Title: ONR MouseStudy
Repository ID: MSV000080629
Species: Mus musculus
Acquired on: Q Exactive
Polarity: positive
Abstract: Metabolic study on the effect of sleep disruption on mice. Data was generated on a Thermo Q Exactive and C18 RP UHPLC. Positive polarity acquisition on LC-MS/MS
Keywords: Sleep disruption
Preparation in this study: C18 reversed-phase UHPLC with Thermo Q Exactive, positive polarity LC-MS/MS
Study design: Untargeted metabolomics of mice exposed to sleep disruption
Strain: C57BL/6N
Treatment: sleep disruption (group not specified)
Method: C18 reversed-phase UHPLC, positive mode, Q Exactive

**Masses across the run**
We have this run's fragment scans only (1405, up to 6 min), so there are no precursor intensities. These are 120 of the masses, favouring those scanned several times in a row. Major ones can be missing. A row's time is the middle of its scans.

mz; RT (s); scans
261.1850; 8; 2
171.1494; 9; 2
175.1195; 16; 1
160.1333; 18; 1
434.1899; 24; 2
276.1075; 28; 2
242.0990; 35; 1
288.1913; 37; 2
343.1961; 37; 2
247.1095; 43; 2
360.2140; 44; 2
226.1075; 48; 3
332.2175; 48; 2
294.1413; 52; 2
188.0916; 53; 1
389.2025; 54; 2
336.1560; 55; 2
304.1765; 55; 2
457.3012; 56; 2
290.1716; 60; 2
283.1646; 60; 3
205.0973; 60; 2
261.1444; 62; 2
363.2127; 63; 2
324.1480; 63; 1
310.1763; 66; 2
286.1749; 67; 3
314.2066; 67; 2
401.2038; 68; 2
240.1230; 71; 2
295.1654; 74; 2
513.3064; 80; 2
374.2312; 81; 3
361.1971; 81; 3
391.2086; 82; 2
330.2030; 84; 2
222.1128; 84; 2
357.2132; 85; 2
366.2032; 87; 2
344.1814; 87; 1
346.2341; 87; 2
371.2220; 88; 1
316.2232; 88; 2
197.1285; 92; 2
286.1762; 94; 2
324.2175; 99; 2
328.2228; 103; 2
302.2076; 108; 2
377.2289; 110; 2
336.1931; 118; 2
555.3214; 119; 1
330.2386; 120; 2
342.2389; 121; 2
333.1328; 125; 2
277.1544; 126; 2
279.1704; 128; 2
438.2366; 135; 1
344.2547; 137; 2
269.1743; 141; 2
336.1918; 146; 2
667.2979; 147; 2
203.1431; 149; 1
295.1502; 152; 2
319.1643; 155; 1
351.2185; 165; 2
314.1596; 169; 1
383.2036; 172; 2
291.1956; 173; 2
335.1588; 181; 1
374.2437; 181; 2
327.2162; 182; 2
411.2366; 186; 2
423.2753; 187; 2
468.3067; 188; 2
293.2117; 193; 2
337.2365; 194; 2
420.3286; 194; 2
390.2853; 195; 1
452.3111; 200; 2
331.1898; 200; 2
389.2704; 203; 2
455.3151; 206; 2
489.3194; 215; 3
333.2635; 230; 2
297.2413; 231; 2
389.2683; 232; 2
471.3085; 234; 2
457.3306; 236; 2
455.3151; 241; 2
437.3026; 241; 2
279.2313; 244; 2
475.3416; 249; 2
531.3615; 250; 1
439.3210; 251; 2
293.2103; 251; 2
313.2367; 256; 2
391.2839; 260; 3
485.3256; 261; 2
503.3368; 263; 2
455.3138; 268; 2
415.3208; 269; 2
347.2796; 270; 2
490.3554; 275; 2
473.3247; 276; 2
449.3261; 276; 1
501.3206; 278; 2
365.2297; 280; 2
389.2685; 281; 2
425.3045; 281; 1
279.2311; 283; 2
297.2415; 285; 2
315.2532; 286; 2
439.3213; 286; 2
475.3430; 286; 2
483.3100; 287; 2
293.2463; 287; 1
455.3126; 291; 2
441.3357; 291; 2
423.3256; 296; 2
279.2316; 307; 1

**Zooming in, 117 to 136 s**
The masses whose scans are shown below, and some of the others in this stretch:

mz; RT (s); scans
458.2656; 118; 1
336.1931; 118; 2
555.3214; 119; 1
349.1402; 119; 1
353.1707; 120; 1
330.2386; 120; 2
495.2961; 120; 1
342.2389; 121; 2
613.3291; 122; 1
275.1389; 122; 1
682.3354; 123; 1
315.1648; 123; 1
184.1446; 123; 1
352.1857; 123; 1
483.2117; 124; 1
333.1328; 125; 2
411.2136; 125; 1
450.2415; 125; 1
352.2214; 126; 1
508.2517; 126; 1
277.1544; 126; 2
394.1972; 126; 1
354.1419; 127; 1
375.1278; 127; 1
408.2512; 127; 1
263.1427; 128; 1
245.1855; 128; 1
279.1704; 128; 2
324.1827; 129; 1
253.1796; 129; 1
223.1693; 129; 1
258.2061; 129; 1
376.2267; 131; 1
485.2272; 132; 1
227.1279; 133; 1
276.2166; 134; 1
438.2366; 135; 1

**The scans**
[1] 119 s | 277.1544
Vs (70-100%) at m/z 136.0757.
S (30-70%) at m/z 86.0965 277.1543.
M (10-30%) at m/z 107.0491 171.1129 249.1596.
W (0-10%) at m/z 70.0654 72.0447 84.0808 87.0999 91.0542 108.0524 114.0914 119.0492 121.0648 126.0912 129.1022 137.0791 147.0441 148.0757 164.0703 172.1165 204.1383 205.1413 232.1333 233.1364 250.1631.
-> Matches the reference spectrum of Cyclo(Tyr-Leu). Formula C15H20N2O3, ion [M+H]+, structure CC(C)CC1NC(=O)C(Cc2ccc(O)cc2)NC1=O. A positional isomer or stereoisomer could give the same spectrum.
Fragment ions:
277.1543 = C15H21N2O3+ precursor
249.1596 = C14H21N2O2+ loss of CO
232.1333 = C14H18NO2+ loss of CH3NO
204.1383 = C13H18NO+ loss of C2H3NO2
171.1129 = C8H15N2O2+ loss of C7H6O
164.0703 = C9H10NO2+ loss of C6H11NO
148.0757 = C9H10NO+ loss of C6H11NO2
147.0441 = C9H7O2+ loss of C6H14N2O
136.0757 = C8H10NO+ loss of C7H11NO2
126.0912 = C7H12NO+ loss of C8H9NO2
121.0648 = C8H9O+ loss of C7H12N2O2
119.0492 = C8H7O+ loss of C7H14N2O2
114.0914 = C6H12NO+ loss of C9H9NO2
107.0491 = C7H7O+ loss of C8H14N2O2
91.0542 = C7H7+ loss of C8H14N2O3
86.0965 = C5H12N+ loss of C10H9NO3
84.0808 = C5H10N+ loss of C10H11NO3
72.0447 = C3H6NO+

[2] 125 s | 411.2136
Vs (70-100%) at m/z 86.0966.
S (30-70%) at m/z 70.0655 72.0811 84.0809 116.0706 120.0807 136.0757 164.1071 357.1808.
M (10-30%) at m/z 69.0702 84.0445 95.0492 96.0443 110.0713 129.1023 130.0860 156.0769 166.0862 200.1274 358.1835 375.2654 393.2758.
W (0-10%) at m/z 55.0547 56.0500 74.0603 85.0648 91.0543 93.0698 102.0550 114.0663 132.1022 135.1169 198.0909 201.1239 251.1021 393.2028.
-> Losses from the precursor: 3 H2O to 357.1808. Low-mass fragments fit 135.1169 C10H15+, 132.1022 C6H14NO2+, 120.0807 C8H10N+, 116.0706 C5H10NO2+, 102.0550 C4H8NO2+, 93.0698 C7H9+, 91.0543 C7H7+, 86.0966 C5H12N+, 84.0809 C5H10N+, 84.0445 C4H6NO+, 74.0603 C3H8NO+, 72.0811 C4H10N+, 70.0655 C4H8N+, 69.0702 C5H9+, 56.0500 C3H6N+, 55.0547 C4H7+. Possible markers: 120.0807 (phenylalanine immonium), 86.0966 (leucine or isoleucine immonium), 84.0809 (lysine or pipecolate immonium). Tentative formulas, best first: C20H31N2O7+, score 0.29.

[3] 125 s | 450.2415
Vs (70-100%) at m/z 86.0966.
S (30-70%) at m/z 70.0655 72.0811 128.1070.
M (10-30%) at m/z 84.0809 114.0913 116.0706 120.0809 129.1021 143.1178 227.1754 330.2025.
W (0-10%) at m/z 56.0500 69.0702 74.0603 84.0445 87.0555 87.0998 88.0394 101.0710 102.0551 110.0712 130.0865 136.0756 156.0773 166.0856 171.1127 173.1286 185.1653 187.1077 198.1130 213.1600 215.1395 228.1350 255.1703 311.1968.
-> Low-mass fragments fit 130.0865 C6H12NO2+, 120.0809 C8H10N+, 116.0706 C5H10NO2+, 102.0551 C4H8NO2+, 86.0966 C5H12N+, 84.0809 C5H10N+, 84.0445 C4H6NO+, 74.0603 C3H8NO+, 72.0811 C4H10N+, 70.0655 C4H8N+, 69.0702 C5H9+, 56.0500 C3H6N+. Possible markers: 120.0809 (phenylalanine immonium), 86.0966 (leucine or isoleucine immonium), 84.0809 (lysine or pipecolate immonium). Tentative formulas, best first: C23H36N3O4S+, score 0.19.

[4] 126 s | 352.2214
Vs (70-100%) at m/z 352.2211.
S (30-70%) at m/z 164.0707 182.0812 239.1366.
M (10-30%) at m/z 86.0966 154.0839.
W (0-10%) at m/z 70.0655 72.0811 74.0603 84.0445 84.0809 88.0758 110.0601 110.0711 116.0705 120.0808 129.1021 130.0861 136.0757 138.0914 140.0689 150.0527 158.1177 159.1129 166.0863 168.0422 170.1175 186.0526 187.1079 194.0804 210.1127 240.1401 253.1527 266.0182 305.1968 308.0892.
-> Best ion formula, uncertain: C16H31N3NaO4+. This scan alone may not settle the call. (p = 0.72).
Fragment ions:
352.2211 = C16H31N3NaO4+ precursor
253.1527 = C11H22N2NaO3+ loss of C5H9NO
239.1366 = C10H20N2NaO3+ loss of C6H11NO
187.1079 = C8H15N2O3+ loss of C8H16NNaO
182.0812 = C9H12NO3+
170.1175 = C9H16NO2+ loss of C7H15N2NaO2
166.0863 = C9H12NO2+
164.0707 = C9H10NO2+
159.1129 = C7H15N2O2+ loss of C9H16NNaO2
158.1177 = C8H16NO2+ loss of C8H15N2NaO2
154.0839 = C6H13NNaO2+ loss of C10H18N2O2
150.0527 = C6H9NNaO2+
140.0689 = C5H11NNaO2+
136.0757 = C8H10NO+
129.1021 = C6H13N2O+
120.0808 = C8H10N+
116.0705 = C5H10NO2+
110.0601 = C6H8NO+
88.0758 = C4H10NO+
86.0966 = C5H12N+
84.0809 = C5H10N+
72.0811 = C4H10N+
70.0655 = C4H8N+

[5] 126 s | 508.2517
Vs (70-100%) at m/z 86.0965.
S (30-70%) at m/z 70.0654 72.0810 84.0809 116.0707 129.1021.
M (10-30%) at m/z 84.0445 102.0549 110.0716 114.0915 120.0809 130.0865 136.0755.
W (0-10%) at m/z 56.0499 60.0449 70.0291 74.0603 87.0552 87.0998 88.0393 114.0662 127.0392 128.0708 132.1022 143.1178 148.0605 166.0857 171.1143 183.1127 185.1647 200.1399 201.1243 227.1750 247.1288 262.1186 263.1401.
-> Low-mass fragments fit 130.0865 C6H12NO2+, 120.0809 C8H10N+, 116.0707 C5H10NO2+, 102.0549 C4H8NO2+, 88.0393 C3H6NO2+, 87.0552 C3H7N2O+, 86.0965 C5H12N+, 84.0809 C5H10N+, 84.0445 C4H6NO+, 74.0603 C3H8NO+, 72.0810 C4H10N+, 70.0654 C4H8N+, 60.0449 C2H6NO+. Possible markers: 120.0809 (phenylalanine immonium), 86.0965 (leucine or isoleucine immonium), 84.0809 (lysine or pipecolate immonium).

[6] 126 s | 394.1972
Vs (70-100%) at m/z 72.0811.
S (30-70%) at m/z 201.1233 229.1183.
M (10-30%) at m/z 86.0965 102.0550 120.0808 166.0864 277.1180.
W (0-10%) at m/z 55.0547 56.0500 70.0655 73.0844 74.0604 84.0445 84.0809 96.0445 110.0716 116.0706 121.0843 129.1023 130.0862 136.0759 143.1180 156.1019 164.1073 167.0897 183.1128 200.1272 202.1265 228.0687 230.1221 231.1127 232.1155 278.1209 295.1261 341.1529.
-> Tentatively Val-Glu-Phe, CC(C)C(N)C(=O)NC(CCC(=O)O)C(=O)NC(Cc1ccccc1)C(=O)O or a related isomer (C19H27N3O6, [M+H]+). (p = 0.70). Class: Carboxylic acids and derivatives.
Fragment ions:
277.1180 = C14H17N2O4+ loss of C5H11NO2
231.1127 = C13H15N2O2+ loss of C6H13NO4
229.1183 = C10H17N2O4+ loss of C9H11NO2
201.1233 = C9H17N2O3+ loss of C10H11NO3
183.1128 = C9H15N2O2+
166.0864 = C9H12NO2+
164.1073 = C10H14NO+
120.0808 = C8H10N+
116.0706 = C5H10NO2+
102.0550 = C4H8NO2+
86.0965 = C5H12N+
84.0809 = C5H10N+
84.0445 = C4H6NO+
72.0811 = C4H10N+
70.0655 = C4H8N+

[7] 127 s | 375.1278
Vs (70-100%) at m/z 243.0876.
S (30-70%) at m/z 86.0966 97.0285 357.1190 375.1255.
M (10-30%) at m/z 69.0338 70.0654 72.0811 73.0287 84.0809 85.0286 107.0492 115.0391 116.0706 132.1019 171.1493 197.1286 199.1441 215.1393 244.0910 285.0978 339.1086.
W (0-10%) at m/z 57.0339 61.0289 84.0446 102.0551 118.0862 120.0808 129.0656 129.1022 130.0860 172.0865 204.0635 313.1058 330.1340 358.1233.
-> Losses from the precursor: H2O to 357.1190, 2 H2O to 339.1086. Low-mass fragments fit 172.0865 C10H10N3+, 129.0656 C5H9N2O2+, 120.0808 C8H10N+, 118.0862 C5H12NO2+, 116.0706 C5H10NO2+, 115.0391 C5H7O3+, 86.0966 C5H12N+, 85.0286 C4H5O2+, 84.0809 C5H10N+, 84.0446 C4H6NO+, 73.0287 C3H5O2+, 72.0811 C4H10N+, 70.0654 C4H8N+, 69.0338 C4H5O+, 61.0289 C2H5O2+, 57.0339 C3H5O+. Possible markers: 86.0966 (leucine or isoleucine immonium), 84.0809 (lysine or pipecolate immonium), 70.0654 (proline immonium). Tentative formulas, best first: C15H20N4NaO6+, score 0.13.

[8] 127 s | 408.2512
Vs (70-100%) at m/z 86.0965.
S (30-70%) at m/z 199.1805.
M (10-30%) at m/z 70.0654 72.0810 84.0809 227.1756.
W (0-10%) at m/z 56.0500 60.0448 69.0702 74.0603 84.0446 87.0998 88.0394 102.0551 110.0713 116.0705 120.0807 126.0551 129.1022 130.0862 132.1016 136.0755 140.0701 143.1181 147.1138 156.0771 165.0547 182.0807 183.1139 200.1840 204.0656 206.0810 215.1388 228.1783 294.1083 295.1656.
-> Tentatively Leu-Ile-Tyr, CCC(C)C(NC(=O)C(N)CC(C)C)C(=O)NC(Cc1ccc(O)cc1)C(=O)O or a related isomer (C21H33N3O5, [M+H]+). (p = 0.52).
Fragment ions:
227.1756 = C12H23N2O2+ loss of C9H11NO3
199.1805 = C11H23N2O+
136.0755 = C8H10NO+
129.1022 = C6H13N2O+
120.0807 = C8H10N+
116.0705 = C5H10NO2+
86.0965 = C5H12N+
84.0809 = C5H10N+
72.0810 = C4H10N+
70.0654 = C4H8N+
Structure candidates for C21H33N3O5 [M+H]+, most likely first:
5% Leu-Ile-Tyr, CCC(C)C(NC(=O)C(N)CC(C)C)C(=O)NC(Cc1ccc(O)cc1)C(=O)O
5% Leu-Leu-Tyr, CC(C)CC(N)C(=O)NC(CC(C)C)C(=O)NC(Cc1ccc(O)cc1)C(=O)O
3% Ile-Ile-Tyr, CCC(C)C(N)C(=O)NC(C(=O)NC(Cc1ccc(O)cc1)C(=O)O)C(C)CC
3% Ile-Leu-Tyr, CCC(C)C(N)C(=O)NC(CC(C)C)C(=O)NC(Cc1ccc(O)cc1)C(=O)O
84% other

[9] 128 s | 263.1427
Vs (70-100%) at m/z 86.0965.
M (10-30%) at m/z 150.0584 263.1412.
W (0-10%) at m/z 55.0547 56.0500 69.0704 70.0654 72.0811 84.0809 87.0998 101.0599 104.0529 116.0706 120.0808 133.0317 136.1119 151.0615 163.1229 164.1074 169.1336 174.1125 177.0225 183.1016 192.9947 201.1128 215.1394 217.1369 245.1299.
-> Ion C11H23N2O3S+, likely [M+H]+ of C11H22N2O3S; structure open. (p = 0.92). Class: Carboxylic acids and derivatives.
Fragment ions:
263.1412 = C11H23N2O3S+ precursor
150.0584 = C5H12NO2S+ loss of C6H11NO
86.0965 = C5H12N+ loss of C6H11NO3S
Structure candidates for C11H22N2O3S [M+H]+, most likely first:
17% Leu-met, CSCCC(NC(=O)C(N)CC(C)C)C(=O)O
7% H-Ile-Met-OH, CCC(C)C(N)C(=O)NC(CCSC)C(=O)O
76% other

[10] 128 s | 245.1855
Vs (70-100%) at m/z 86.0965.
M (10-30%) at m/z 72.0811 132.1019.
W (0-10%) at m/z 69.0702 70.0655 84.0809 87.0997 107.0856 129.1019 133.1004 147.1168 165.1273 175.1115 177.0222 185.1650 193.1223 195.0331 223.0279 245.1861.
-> Putatively H-Leu-Ile-OH (C12H24N2O3, [M+H]+): C(NC(=O)C(N)CC(C)C)(C(=O)O)C(C)CC Regioisomers cannot be ruled out by MS2.
Fragment ions:
245.1861 = C12H25N2O3+ precursor
185.1650 = C10H21N2O+ loss of C2H4O2
132.1019 = C6H14NO2+ loss of C6H11NO
129.1019 = C6H13N2O+ loss of C6H12O2
86.0965 = C5H12N+ loss of C7H13NO3
84.0809 = C5H10N+ loss of C7H15NO3
72.0811 = C4H10N+ loss of C8H15NO3
70.0655 = C4H8N+ loss of C8H17NO3
69.0702 = C5H9+ loss of C7H16N2O3

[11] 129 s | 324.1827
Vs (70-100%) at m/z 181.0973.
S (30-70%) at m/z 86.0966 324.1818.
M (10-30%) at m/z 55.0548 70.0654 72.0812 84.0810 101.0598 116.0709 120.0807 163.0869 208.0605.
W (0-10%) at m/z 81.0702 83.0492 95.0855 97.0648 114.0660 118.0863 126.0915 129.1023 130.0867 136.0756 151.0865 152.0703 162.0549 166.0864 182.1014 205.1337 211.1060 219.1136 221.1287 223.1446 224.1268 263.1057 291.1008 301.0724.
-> Low-mass fragments fit 130.0867 C6H12NO2+, 120.0807 C8H10N+, 116.0709 C5H10NO2+, 114.0660 C4H8N3O+, 86.0966 C5H12N+, 84.0810 C5H10N+, 81.0702 C6H9+, 72.0812 C4H10N+, 70.0654 C4H8N+, 55.0548 C4H7+. Possible markers: 86.0966 (leucine or isoleucine immonium), 84.0810 (lysine or pipecolate immonium), 70.0654 (proline immonium). Tentative formulas, best first: C16H27N3O2P+, score 0.10.

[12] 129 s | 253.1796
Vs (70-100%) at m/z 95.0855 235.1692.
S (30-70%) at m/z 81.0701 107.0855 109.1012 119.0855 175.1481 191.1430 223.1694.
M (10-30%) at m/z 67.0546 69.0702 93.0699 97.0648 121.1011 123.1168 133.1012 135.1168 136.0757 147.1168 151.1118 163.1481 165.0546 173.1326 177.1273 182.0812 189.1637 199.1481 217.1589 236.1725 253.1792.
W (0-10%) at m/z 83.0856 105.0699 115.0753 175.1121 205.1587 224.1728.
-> Ion C15H25O3+, likely [M+H]+ of C15H24O3; structure open. (p = 0.88).
Fragment ions:
253.1792 = C15H25O3+ precursor
235.1692 = C15H23O2+ loss of H2O
223.1694 = C14H23O2+ loss of CH2O
217.1589 = C15H21O+ loss of 2 H2O
205.1587 = C14H21O+ loss of CH4O2
199.1481 = C15H19+ loss of 3 H2O
191.1430 = C13H19O+ loss of C2H6O2
189.1637 = C14H21+ loss of CH2O2 + H2O
177.1273 = C12H17O+ loss of C3H8O2
175.1481 = C13H19+ loss of C2H6O3
175.1121 = C12H15O+
173.1326 = C13H17+
163.1481 = C12H19+ loss of C3H6O3
151.1118 = C10H15O+ loss of C5H10O2
147.1168 = C11H15+ loss of C4H10O3
135.1168 = C10H15+ loss of C5H10O3
123.1168 = C9H15+ loss of C6H10O3
119.0855 = C9H11+ loss of C6H14O3
115.0753 = C6H11O2+ loss of C9H14O
109.1012 = C8H13+ loss of C7H12O3
107.0855 = C8H11+ loss of C7H14O3
105.0699 = C8H9+ loss of C7H16O3
97.0648 = C6H9O+ loss of C9H16O2
95.0855 = C7H11+ loss of C8H14O3
93.0699 = C7H9+ loss of C8H16O3
83.0856 = C6H11+ loss of C9H14O3
81.0701 = C6H9+ loss of C9H16O3
69.0702 = C5H9+ loss of C10H16O3
67.0546 = C5H7+ loss of C10H18O3

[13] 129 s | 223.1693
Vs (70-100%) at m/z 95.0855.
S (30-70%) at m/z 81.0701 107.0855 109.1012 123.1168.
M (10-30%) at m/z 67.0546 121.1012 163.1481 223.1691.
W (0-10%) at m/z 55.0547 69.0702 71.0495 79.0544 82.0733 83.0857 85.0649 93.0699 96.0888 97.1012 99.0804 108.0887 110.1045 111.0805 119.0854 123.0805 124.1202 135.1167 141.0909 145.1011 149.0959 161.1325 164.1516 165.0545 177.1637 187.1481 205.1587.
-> Ion formula C14H23O2+; adduct and structure open. (p = 1.00).
Fragment ions:
223.1691 = C14H23O2+ precursor
205.1587 = C14H21O+ loss of H2O
187.1481 = C14H19+ loss of 2 H2O
177.1637 = C13H21+ loss of CH2O2
163.1481 = C12H19+ loss of C2H4O2
123.1168 = C9H15+ loss of C5H8O2
109.1012 = C8H13+ loss of C6H10O2
107.0855 = C8H11+ loss of C6H12O2
95.0855 = C7H11+ loss of C7H12O2
93.0699 = C7H9+ loss of C7H14O2
83.0857 = C6H11+ loss of C8H12O2
81.0701 = C6H9+ loss of C8H14O2
67.0546 = C5H7+ loss of C9H16O2

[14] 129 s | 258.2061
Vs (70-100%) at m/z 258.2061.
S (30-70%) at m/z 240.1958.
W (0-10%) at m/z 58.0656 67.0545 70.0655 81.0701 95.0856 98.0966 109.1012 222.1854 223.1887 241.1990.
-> Ion formula C14H28NO3+; adduct and structure open. (p = 1.00).
Fragment ions:
258.2061 = C14H28NO3+ precursor
240.1958 = C14H26NO2+ loss of H2O
222.1854 = C14H24NO+ loss of 2 H2O
70.0655 = C4H8N+ loss of C10H20O3

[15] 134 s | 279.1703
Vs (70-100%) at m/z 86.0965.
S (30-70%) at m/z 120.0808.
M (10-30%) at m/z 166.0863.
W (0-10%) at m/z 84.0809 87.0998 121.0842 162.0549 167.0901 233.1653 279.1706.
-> Tentatively H-Leu-Phe-OH, CC(C)CC(N)C(=O)NC(Cc1ccccc1)C(=O)O or a related isomer (C15H22N2O3, [M+H]+). (p = 0.53). Class: Carboxylic acids and derivatives.
Fragment ions:
279.1706 = C15H23N2O3+ precursor
166.0863 = C9H12NO2+ loss of C6H11NO
120.0808 = C8H10N+ loss of C7H13NO3
86.0965 = C5H12N+ loss of C10H11NO3

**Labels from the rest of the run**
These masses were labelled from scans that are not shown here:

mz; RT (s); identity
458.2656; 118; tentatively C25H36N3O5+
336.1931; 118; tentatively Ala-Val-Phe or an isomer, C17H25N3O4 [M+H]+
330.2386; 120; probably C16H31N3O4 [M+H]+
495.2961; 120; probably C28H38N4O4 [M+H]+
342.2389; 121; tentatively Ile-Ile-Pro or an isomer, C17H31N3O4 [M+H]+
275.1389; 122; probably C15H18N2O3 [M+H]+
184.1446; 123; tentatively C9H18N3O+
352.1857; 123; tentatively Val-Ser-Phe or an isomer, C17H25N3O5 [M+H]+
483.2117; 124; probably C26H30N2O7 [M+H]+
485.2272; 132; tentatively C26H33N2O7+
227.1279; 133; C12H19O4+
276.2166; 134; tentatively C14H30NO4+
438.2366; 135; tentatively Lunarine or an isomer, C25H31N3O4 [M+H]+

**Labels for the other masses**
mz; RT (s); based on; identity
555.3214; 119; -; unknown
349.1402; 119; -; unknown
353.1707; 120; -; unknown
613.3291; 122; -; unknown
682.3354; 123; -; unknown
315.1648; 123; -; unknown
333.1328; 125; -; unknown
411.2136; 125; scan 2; unknown
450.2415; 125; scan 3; unknown
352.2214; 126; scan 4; tentatively C16H31N3NaO4+
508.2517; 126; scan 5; unknown
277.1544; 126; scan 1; putatively Cyclo(Tyr-Leu) or an isomer, C15H20N2O3 [M+H]+
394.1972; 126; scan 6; tentatively Val-Glu-Phe or an isomer, C19H27N3O6 [M+H]+
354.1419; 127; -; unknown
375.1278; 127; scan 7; unknown
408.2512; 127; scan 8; tentatively Leu-Ile-Tyr or an isomer, C21H33N3O5 [M+H]+
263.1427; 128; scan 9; probably C11H22N2O3S [M+H]+
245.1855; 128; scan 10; putatively H-Leu-Ile-OH or an isomer, C12H24N2O3 [M+H]+
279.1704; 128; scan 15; tentatively H-Leu-Phe-OH or an isomer, C15H22N2O3 [M+H]+
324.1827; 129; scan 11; unknown
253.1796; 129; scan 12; probably C15H24O3 [M+H]+
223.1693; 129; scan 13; C14H23O2+
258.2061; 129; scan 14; C14H28NO3+
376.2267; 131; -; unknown